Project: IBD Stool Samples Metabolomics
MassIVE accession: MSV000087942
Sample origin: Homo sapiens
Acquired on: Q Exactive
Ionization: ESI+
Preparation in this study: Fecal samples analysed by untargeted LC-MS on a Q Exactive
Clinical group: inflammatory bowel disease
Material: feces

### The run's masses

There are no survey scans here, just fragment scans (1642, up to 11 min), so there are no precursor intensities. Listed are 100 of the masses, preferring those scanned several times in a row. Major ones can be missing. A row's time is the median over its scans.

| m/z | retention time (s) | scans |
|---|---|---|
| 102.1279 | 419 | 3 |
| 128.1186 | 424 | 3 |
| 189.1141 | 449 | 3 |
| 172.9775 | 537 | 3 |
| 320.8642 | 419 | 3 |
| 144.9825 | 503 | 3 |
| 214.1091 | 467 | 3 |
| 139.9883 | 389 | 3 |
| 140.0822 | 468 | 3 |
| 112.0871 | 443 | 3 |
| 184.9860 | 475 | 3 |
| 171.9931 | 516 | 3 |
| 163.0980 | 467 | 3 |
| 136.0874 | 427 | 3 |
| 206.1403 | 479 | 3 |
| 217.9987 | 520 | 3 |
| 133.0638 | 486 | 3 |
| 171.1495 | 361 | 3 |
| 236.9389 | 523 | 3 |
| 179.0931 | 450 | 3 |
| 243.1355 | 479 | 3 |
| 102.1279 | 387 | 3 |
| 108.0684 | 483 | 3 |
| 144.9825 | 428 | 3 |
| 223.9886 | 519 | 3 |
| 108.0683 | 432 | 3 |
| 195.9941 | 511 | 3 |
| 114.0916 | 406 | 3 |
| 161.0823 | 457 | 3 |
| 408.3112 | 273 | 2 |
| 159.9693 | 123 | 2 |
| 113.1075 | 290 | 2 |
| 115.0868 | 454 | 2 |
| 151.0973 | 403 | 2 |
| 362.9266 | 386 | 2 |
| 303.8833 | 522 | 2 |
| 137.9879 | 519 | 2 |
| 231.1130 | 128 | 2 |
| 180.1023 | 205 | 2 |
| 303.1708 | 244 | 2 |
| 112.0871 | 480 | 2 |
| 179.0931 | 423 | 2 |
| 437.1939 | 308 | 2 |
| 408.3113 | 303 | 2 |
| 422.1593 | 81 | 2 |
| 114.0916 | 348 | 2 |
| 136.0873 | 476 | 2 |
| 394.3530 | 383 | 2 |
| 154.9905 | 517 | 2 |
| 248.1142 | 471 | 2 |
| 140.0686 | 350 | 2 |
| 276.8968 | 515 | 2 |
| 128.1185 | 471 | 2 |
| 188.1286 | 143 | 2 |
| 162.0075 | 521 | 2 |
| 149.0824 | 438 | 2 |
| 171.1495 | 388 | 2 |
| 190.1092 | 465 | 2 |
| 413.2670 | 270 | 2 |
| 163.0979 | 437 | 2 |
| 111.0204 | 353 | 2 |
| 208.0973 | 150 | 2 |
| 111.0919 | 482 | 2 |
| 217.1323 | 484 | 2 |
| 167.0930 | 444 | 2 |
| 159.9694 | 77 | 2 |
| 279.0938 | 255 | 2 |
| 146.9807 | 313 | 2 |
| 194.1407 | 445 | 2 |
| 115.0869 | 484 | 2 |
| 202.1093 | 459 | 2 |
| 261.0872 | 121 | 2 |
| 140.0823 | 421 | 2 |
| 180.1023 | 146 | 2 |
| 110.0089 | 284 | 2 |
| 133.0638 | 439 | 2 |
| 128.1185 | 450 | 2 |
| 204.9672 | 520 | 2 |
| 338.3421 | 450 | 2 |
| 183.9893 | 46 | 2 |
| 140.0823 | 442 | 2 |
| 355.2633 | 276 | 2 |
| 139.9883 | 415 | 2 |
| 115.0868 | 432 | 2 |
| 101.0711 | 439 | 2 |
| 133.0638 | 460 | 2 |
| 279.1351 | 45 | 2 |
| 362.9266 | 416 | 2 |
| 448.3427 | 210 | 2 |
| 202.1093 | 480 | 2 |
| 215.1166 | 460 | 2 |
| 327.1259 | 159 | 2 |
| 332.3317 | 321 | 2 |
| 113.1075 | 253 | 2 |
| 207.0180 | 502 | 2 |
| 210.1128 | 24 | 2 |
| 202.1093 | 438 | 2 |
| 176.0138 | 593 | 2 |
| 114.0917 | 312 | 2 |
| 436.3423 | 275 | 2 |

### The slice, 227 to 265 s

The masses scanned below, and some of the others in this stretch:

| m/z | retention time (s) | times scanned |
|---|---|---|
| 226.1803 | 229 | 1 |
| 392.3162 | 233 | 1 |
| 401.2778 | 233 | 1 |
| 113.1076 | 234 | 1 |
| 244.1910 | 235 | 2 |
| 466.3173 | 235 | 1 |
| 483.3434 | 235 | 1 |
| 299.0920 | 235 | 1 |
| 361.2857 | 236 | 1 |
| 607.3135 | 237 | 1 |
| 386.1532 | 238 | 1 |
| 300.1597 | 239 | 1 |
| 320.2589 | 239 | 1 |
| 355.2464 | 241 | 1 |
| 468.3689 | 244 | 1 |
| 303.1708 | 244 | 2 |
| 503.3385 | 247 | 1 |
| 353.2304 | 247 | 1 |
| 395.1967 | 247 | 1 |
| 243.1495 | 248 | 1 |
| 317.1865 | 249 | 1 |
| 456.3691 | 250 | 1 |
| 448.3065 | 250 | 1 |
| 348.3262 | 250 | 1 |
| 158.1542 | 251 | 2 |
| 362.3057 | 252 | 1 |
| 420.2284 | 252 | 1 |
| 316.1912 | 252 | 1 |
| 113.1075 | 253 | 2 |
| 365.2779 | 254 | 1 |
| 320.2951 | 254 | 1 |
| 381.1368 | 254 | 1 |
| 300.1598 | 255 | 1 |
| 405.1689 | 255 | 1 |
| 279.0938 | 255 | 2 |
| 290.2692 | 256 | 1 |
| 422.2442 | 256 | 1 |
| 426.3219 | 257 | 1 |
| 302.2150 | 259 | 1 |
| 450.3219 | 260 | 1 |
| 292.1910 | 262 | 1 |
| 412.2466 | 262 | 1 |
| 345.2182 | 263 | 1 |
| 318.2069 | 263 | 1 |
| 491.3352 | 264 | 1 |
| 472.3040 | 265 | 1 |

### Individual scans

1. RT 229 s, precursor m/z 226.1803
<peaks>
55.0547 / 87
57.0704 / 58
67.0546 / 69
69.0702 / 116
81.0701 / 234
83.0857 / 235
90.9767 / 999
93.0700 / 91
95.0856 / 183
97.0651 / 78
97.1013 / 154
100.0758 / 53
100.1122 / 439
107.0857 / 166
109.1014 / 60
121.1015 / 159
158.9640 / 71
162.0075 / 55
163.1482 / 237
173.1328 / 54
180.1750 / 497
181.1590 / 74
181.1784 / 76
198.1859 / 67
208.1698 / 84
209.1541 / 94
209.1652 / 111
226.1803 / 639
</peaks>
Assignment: Ion formula probably C13H24NO2+. Confidence 0.88.
Assigned peaks: 226.1803 precursor; 209.1541 C13H21O2+; 208.1698 C13H22NO+; 198.1859 C12H24NO+; 181.1590 C12H21O+; 180.1750 C12H22N+; 173.1328 C13H17+; 163.1482 C12H19+; 121.1015 C9H13+; 109.1014 C8H13+; 107.0857 C8H11+; 100.1122 C6H14N+; 100.0758 C5H10NO+; 97.1013 C7H13+; 97.0651 C6H9O+; 95.0856 C7H11+; 93.0700 C7H9+; 83.0857 C6H11+; 81.0701 C6H9+; 69.0702 C5H9+; 67.0546 C5H7+; 57.0704 C4H9+; 55.0547 C4H7+

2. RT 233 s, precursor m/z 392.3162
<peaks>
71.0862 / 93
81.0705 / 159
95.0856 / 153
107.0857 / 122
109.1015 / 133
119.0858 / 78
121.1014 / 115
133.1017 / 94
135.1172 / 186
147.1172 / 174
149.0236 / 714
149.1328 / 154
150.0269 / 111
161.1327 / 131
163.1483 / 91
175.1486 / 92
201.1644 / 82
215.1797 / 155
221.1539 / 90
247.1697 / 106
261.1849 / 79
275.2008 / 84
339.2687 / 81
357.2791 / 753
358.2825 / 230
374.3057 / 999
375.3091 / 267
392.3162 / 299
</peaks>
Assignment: Tentatively CC(CCC(=O)O)C1CCC2C3C(O)CC4CC(N)CCC4(C)C3CCC12C or a related isomer (C24H41NO3, [M+H]+). Confidence 0.51. Class: Steroids and steroid derivatives.
Possible structures for C24H41NO3 [M+H]+ (probability): CC(CCC(=O)O)C1CCC2C3C(O)CC4CC(N)CCC4(C)C3CCC12C: 10%; CC(CCC(=O)O)C1CCC2C3CCC4CC(N)CCC4(C)C3CC(O)C12C: 8%; something else: 82%
Assigned peaks: 392.3162 precursor; 374.3057 C24H40NO2+; 357.2791 C24H37O2+; 339.2687 C24H35O+; 275.2008 C18H27O2+; 261.1849 C17H25O2+; 247.1697 C16H23O2+; 221.1539 C14H21O2+; 215.1797 C16H23+; 201.1644 C15H21+; 175.1486 C13H19+; 163.1483 C12H19+; 161.1327 C12H17+; 149.1328 C11H17+; 149.0236 C8H5O3+; 147.1172 C11H15+; 135.1172 C10H15+; 133.1017 C10H13+; 121.1014 C9H13+; 119.0858 C9H11+; 109.1015 C8H13+; 107.0857 C8H11+; 95.0856 C7H11+; 81.0705 C6H9+; 71.0862 C5H11+

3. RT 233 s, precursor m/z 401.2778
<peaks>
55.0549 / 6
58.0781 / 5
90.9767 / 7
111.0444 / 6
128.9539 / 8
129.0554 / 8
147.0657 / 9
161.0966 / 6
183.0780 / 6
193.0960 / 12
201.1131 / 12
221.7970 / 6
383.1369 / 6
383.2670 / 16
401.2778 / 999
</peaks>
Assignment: Ion formula probably C22H38N2NaO3+. This scan alone may not settle the call. Confidence 0.78.
Possible structures for C22H38N2O3 [M+Na]+ (probability): CC(=O)NC1CCC2(C)CCC(C(C)C(=O)NC3CCCC3)C(O)C2C1C: 11%; CC(C)NC(=O)C(C)C1CCC2(C)CCC(NC(=O)C3CC3)C(C)C2C1O: 5%; CC(=O)NC1CCC2(C)CCC(C(C)C(=O)N3CCCCC3)C(O)C2C1C: 4%; something else: 80%
Assigned peaks: 401.2778 precursor; 383.2670 C22H36N2NaO2+; 201.1131 C11H16NNaO+•; 193.0960 C8H14N2NaO2+; 183.0780 C11H12NaO+; 161.0966 C11H13O+; 129.0554 C6H9O3+; 111.0444 C6H7O2+; 55.0549 C4H7+

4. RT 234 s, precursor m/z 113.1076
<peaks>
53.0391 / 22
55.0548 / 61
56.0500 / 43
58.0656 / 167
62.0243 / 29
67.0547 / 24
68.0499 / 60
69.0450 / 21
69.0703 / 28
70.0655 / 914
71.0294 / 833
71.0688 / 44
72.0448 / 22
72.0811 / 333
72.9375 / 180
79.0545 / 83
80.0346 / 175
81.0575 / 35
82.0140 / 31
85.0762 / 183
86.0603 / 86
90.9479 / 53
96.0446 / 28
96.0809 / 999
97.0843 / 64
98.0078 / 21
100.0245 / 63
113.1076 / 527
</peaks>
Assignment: Composition C6H13N2+; not identified further. Confidence 1.00.
Assigned peaks: 113.1076 precursor; 96.0809 C6H10N+; 85.0762 C4H9N2+; 72.0811 C4H10N+; 70.0655 C4H8N+; 68.0499 C4H6N+; 58.0656 C3H8N+; 56.0500 C3H6N+; 55.0548 C4H7+

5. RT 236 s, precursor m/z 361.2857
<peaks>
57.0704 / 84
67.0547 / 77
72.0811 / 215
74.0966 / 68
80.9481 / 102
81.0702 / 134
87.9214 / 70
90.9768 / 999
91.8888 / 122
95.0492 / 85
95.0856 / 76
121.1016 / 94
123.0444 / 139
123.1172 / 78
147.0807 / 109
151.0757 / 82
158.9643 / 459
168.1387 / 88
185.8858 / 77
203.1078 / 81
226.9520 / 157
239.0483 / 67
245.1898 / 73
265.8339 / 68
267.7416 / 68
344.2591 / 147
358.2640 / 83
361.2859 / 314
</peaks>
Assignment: Composition C22H37N2O2+; not identified further. This scan alone may not settle the call. Much of the strong signal is not assigned to this ion.

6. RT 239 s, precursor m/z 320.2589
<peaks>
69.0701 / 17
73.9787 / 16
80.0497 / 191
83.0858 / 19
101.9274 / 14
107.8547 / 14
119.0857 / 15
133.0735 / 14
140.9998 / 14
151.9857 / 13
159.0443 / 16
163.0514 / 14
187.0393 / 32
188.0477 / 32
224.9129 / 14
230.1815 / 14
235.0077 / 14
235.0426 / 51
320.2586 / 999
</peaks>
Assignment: Ion C20H34NO2+, likely [M]+ of C20H34NO2; structure open. Confidence 0.75.
Possible structures for C20H34NO2 [M]+ (probability): 15-pyridin-1-ium-1-ylpentadecanoic acid, O=C(O)CCCCCCCCCCCCCC[n+]1ccccc1: 52%; something else: 48%
Assigned peaks: 320.2586 precursor; 119.0857 C9H11+; 83.0858 C6H11+; 80.0497 C5H6N+; 69.0701 C5H9+

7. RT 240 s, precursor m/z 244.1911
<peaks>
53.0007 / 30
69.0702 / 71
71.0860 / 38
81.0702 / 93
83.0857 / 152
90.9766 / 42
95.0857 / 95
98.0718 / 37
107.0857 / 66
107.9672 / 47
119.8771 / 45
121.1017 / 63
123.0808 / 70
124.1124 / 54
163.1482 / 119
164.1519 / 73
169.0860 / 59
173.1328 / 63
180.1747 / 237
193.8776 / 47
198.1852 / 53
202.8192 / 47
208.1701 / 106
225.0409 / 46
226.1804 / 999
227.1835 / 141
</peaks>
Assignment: Ion C13H26NO3+, likely [M+H]+ of C13H25NO3; structure open. Confidence 0.94.
Possible structures for C13H25NO3 [M+H]+ (probability): 13-amino-13-oxotridecanoic acid, NC(=O)CCCCCCCCCCCC(=O)O (in silico): 21%; something else: 79%
Assigned peaks: 226.1804 C13H24NO2+; 208.1701 C13H22NO+; 198.1852 C12H24NO+; 180.1747 C12H22N+; 173.1328 C13H17+; 163.1482 C12H19+; 124.1124 C8H14N+; 123.0808 C8H11O+; 121.1017 C9H13+; 107.0857 C8H11+; 95.0857 C7H11+; 83.0857 C6H11+; 81.0702 C6H9+; 69.0702 C5H9+

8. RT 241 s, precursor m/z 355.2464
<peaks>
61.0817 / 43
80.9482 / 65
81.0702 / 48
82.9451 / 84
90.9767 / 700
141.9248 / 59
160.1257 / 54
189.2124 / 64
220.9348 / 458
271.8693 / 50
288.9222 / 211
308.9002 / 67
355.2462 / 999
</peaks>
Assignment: Composition C18H36NaO5+; not identified further. Another ion of the same compound would help confirm this. Much of the strong signal is not assigned to this ion.

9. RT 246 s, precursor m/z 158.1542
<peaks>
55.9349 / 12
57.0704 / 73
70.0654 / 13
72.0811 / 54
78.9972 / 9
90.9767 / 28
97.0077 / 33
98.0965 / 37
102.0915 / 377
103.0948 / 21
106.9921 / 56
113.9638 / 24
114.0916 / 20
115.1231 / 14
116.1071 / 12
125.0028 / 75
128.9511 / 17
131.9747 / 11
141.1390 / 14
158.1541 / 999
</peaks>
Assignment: Composition C9H20NO+; not identified further. Confidence 1.00.
Assigned peaks: 158.1541 precursor; 114.0916 C6H12NO+; 102.0915 C5H12NO+; 98.0965 C6H12N+; 72.0811 C4H10N+; 57.0704 C4H9+

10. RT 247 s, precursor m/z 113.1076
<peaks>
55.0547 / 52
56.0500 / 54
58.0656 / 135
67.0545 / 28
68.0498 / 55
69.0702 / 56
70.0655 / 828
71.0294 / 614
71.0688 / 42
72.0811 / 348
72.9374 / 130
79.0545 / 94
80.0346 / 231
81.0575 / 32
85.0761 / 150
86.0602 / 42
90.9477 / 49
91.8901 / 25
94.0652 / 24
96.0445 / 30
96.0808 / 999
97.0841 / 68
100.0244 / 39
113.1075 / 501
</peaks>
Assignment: Composition C6H13N2+; not identified further. Confidence 1.00.
Assigned peaks: 113.1075 precursor; 96.0808 C6H10N+; 85.0761 C4H9N2+; 72.0811 C4H10N+; 70.0655 C4H8N+; 69.0702 C5H9+; 68.0498 C4H6N+; 58.0656 C3H8N+; 56.0500 C3H6N+; 55.0547 C4H7+

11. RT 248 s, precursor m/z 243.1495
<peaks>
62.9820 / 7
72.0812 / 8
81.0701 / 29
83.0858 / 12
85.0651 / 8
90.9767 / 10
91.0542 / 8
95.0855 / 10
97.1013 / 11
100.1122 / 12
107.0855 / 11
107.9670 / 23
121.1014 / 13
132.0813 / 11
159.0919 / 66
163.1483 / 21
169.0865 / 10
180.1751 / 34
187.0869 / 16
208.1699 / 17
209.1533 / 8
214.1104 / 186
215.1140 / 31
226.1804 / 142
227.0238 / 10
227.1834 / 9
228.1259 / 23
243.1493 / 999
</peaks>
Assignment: Ion C15H19N2O+, likely [M+H]+ of C15H18N2O; structure open. Confidence 0.82.
Assigned peaks: 243.1493 precursor; 228.1259 C14H16N2O+•; 214.1104 C13H14N2O+•; 187.0869 C11H11N2O+; 159.0919 C10H11N2+; 132.0813 C9H10N+; 121.1014 C9H13+; 107.0855 C8H11+; 100.1122 C6H14N+; 97.1013 C7H13+; 95.0855 C7H11+; 91.0542 C7H7+; 85.0651 C5H9O+; 83.0858 C6H11+; 81.0701 C6H9+; 72.0812 C4H10N+

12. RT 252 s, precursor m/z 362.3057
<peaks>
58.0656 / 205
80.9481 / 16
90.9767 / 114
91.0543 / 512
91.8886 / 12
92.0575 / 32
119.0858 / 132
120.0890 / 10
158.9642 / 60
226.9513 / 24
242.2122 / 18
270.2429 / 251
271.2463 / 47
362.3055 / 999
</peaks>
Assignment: [M]+ of C23H40NO2; probably C[N+](C)(CCCCCCCCCCCCCC(=O)O)Cc1ccccc1 or a near isomer. Confidence 0.71.
Assigned peaks: 362.3055 precursor; 270.2429 C16H32NO2+; 119.0858 C9H11+; 91.0543 C7H7+; 58.0656 C3H8N+

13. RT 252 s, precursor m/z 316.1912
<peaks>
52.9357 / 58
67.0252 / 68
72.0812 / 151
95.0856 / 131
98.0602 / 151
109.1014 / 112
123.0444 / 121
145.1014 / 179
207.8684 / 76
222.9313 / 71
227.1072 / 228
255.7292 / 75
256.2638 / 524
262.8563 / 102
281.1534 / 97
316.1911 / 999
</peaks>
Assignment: Ion C19H26NO3+, likely [M+H]+ of C19H25NO3; structure open. This scan alone may not settle the call. Confidence 0.74.
Assigned peaks: 316.1911 precursor; 281.1534 C19H21O2+; 227.1072 C15H15O2+; 145.1014 C11H13+; 123.0444 C7H7O2+; 109.1014 C8H13+; 98.0602 C5H8NO+; 95.0856 C7H11+; 72.0812 C4H10N+

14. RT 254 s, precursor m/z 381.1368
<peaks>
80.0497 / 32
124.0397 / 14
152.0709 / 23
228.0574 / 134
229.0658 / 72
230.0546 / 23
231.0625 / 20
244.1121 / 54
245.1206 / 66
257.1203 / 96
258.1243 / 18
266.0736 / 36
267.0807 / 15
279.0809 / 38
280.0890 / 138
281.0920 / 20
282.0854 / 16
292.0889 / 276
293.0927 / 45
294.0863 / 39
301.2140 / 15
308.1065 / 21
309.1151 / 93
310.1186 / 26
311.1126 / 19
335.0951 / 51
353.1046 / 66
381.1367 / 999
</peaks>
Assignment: Ion formula probably C22H22ClN2O2+. Confidence 0.70.
Possible structures for C22H21ClN2O2 [M+H]+ (probability): CCOC(=O)N1C=CC(C2c3ccc(Cl)cc3CCc3cccnc32)=CC1 (in silico): 10%; something else: 90%
Assigned peaks: 381.1367 precursor; 335.0951 C20H16ClN2O+; 309.1151 C19H18ClN2+; 292.0889 C19H15ClN+; 280.0890 C18H15ClN+; 279.0809 C18H14ClN+•; 266.0736 C17H13ClN+; 257.1203 C19H15N+•; 245.1206 C18H15N+•; 244.1121 C18H14N+; 229.0658 C17H9O+; 228.0574 C14H11ClN+; 152.0709 C8H10NO2+; 124.0397 C6H6NO2+; 80.0497 C5H6N+

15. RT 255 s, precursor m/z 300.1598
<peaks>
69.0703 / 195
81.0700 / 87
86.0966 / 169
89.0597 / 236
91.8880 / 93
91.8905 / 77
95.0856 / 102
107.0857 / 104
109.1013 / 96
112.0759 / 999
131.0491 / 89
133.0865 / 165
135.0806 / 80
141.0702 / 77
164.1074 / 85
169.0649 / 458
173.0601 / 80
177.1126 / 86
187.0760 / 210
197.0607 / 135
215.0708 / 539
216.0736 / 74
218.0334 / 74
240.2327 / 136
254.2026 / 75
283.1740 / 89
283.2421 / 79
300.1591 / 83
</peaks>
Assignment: Ion C18H22NO3+, likely [M+H]+ of C18H21NO3; structure open. Confidence 0.95.
Possible structures for C18H21NO3 [M+H]+ (probability): O=C(C=CC=CC=Cc1ccc(O)c(O)c1)N1CCCCC1: 45%; O=C(CC=CC=Cc1ccc2c(c1)OCO2)N1CCCCC1: 9%; something else: 46%
Assigned peaks: 300.1591 precursor; 215.0708 C13H11O3+; 197.0607 C13H9O2+; 187.0760 C12H11O2+; 173.0601 C11H9O2+; 169.0649 C12H9O+; 164.1074 C10H14NO+; 141.0702 C11H9+; 135.0806 C9H11O+; 131.0491 C9H7O+; 112.0759 C6H10NO+; 109.1013 C8H13+; 107.0857 C8H11+; 95.0856 C7H11+; 86.0966 C5H12N+; 81.0700 C6H9+; 69.0703 C5H9+

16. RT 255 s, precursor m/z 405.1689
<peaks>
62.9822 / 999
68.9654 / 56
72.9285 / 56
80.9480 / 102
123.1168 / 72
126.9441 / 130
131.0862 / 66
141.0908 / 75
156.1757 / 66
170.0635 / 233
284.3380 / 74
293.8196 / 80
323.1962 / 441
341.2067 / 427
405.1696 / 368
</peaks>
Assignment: Low-mass fragments fit 131.0862 C10H11+, 123.1168 C9H15+. No confident formula. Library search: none.

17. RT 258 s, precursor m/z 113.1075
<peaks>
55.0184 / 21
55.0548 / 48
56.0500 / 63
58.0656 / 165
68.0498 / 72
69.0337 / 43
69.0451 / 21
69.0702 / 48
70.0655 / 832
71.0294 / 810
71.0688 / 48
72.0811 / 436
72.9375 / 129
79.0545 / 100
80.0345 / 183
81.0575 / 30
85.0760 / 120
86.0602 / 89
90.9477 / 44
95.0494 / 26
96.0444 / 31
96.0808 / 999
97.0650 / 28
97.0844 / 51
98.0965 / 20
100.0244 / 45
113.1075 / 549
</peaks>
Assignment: Composition C6H13N2+; not identified further. Confidence 1.00.
Assigned peaks: 113.1075 precursor; 96.0808 C6H10N+; 85.0760 C4H9N2+; 72.0811 C4H10N+; 70.0655 C4H8N+; 69.0702 C5H9+; 68.0498 C4H6N+; 58.0656 C3H8N+; 56.0500 C3H6N+; 55.0548 C4H7+

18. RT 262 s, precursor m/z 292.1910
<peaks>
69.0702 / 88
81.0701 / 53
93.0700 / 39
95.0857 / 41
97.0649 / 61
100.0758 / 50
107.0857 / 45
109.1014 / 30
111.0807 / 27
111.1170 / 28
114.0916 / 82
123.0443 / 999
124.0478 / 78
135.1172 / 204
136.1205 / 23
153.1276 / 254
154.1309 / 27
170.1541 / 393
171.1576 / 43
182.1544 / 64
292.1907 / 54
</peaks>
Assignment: Tentatively N-[(3,4-dihydroxyphenyl)methyl]-8-methylnon-6-enamide, CC(C)C=CCCCCC(=O)NCc1ccc(O)c(O)c1 (C17H25NO3, [M+H]+). Confidence 0.61.
Possible structures for C17H25NO3 [M+H]+ (probability): N-[(3,4-dihydroxyphenyl)methyl]-8-methylnon-6-enamide, CC(C)C=CCCCCC(=O)NCc1ccc(O)c(O)c1: 61%; something else: 39%
Assigned peaks: 292.1907 precursor; 182.1544 C11H20NO+; 170.1541 C10H20NO+; 153.1276 C10H17O+; 135.1172 C10H15+; 123.0443 C7H7O2+; 114.0916 C6H12NO+; 107.0857 C8H11+; 100.0758 C5H10NO+; 97.0649 C6H9O+; 95.0857 C7H11+; 81.0701 C6H9+; 69.0702 C5H9+

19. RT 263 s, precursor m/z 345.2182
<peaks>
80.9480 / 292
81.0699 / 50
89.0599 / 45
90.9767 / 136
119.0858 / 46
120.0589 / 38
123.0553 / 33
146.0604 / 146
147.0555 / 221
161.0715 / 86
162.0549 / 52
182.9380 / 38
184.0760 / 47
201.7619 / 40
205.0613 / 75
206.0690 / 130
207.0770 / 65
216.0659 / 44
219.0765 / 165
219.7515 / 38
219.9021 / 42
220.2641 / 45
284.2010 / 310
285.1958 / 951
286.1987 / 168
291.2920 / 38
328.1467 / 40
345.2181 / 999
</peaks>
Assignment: Ion C20H29N2O3+, likely [M+H]+ of C20H28N2O3; structure open. Confidence 0.83.
Assigned peaks: 345.2181 precursor; 285.1958 C18H25N2O+; 284.2010 C19H26NO+; 219.0765 C11H11N2O3+; 216.0659 C12H10NO3+; 207.0770 C10H11N2O3+; 206.0690 C10H10N2O3+•; 205.0613 C10H9N2O3+; 184.0760 C12H10NO+; 162.0549 C9H8NO2+; 161.0715 C9H9N2O+; 147.0555 C8H7N2O+; 146.0604 C9H8NO+; 119.0858 C9H11+; 81.0699 C6H9+

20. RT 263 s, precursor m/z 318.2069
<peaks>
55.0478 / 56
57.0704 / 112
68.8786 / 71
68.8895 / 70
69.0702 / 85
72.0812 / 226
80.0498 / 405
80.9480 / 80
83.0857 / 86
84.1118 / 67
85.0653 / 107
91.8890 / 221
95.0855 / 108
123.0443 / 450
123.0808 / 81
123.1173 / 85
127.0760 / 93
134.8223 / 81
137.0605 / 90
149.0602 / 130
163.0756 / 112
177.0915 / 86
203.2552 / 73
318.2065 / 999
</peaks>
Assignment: Ion formula probably C19H28NO3+. Confidence 0.75.
Assigned peaks: 318.2065 precursor; 177.0915 C11H13O2+; 163.0756 C10H11O2+; 149.0602 C9H9O2+; 137.0605 C8H9O2+; 127.0760 C7H11O2+; 123.1173 C9H15+; 123.0808 C8H11O+; 123.0443 C7H7O2+; 95.0855 C7H11+; 85.0653 C5H9O+; 83.0857 C6H11+; 80.0498 C5H6N+; 72.0812 C4H10N+; 69.0702 C5H9+; 57.0704 C4H9+

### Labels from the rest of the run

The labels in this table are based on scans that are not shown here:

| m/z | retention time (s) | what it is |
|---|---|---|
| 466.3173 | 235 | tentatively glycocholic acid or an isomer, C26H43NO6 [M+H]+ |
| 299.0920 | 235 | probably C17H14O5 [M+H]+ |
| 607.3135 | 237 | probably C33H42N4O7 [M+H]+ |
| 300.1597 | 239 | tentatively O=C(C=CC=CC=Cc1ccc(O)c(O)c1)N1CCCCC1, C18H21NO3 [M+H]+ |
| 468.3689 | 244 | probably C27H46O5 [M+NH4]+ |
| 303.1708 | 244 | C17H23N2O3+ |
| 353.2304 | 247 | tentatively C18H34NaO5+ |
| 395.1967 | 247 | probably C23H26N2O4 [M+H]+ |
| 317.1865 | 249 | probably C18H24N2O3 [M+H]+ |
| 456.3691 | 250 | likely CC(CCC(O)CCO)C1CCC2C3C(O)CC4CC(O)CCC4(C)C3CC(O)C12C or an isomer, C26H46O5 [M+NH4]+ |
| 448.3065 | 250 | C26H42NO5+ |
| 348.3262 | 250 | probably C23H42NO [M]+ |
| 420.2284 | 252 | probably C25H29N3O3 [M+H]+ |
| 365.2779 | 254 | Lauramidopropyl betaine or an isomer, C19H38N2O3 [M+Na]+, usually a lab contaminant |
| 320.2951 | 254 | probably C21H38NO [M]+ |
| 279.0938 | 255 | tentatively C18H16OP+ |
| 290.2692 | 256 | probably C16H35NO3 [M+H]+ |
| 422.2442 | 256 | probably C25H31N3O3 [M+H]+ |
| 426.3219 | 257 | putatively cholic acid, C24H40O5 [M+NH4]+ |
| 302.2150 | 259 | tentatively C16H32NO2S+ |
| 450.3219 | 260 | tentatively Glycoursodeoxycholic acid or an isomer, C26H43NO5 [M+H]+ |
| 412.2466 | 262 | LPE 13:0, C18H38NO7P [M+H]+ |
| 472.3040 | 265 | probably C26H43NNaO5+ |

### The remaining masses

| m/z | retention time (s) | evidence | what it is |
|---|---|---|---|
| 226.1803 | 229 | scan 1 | tentatively C13H24NO2+ |
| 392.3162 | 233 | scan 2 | tentatively CC(CCC(=O)O)C1CCC2C3C(O)CC4CC(N)CCC4(C)C3CCC12C or an isomer, C24H41NO3 [M+H]+ |
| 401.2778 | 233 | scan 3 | tentatively C22H38N2NaO3+ |
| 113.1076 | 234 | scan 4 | C6H13N2+ |
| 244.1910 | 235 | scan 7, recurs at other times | probably C13H25NO3 [M+H]+ (perhaps background, or a peak's tail) |
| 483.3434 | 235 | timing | probably [M+NH4]+ of the molecule that gives 466.3173 (tentatively glycocholic acid or an isomer) |
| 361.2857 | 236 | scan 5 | probably C22H37N2O2+ (the spectrum may be mixed) |
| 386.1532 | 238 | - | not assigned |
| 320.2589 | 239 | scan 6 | probably C20H34NO2 [M]+ |
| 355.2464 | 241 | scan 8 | probably C18H36NaO5+ (the spectrum may be mixed) |
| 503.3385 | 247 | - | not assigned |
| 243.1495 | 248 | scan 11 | probably C15H18N2O [M+H]+ |
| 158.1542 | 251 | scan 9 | C9H20NO+ |
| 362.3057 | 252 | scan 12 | likely C[N+](C)(CCCCCCCCCCCCCC(=O)O)Cc1ccccc1 or an isomer, C23H40NO2 [M]+ |
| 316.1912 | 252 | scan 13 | probably C19H25NO3 [M+H]+ |
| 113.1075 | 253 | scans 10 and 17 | C6H13N2+ |
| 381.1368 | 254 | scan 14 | tentatively C22H22ClN2O2+ |
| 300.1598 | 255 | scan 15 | probably C18H21NO3 [M+H]+ |
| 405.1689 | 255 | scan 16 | not assigned |
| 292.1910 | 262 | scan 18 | tentatively N-[(3,4-dihydroxyphenyl)methyl]-8-methylnon-6-enamide, C17H25NO3 [M+H]+ |
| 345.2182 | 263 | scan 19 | probably C20H28N2O3 [M+H]+ |
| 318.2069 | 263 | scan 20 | tentatively C19H28NO3+ |
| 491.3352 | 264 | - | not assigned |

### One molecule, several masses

- At 235 s, 2 masses probably come from one molecule, tentatively glycocholic acid or an isomer (C26H43NO6): 466.3173 [M+H]+ and 483.3434 [M+NH4]+.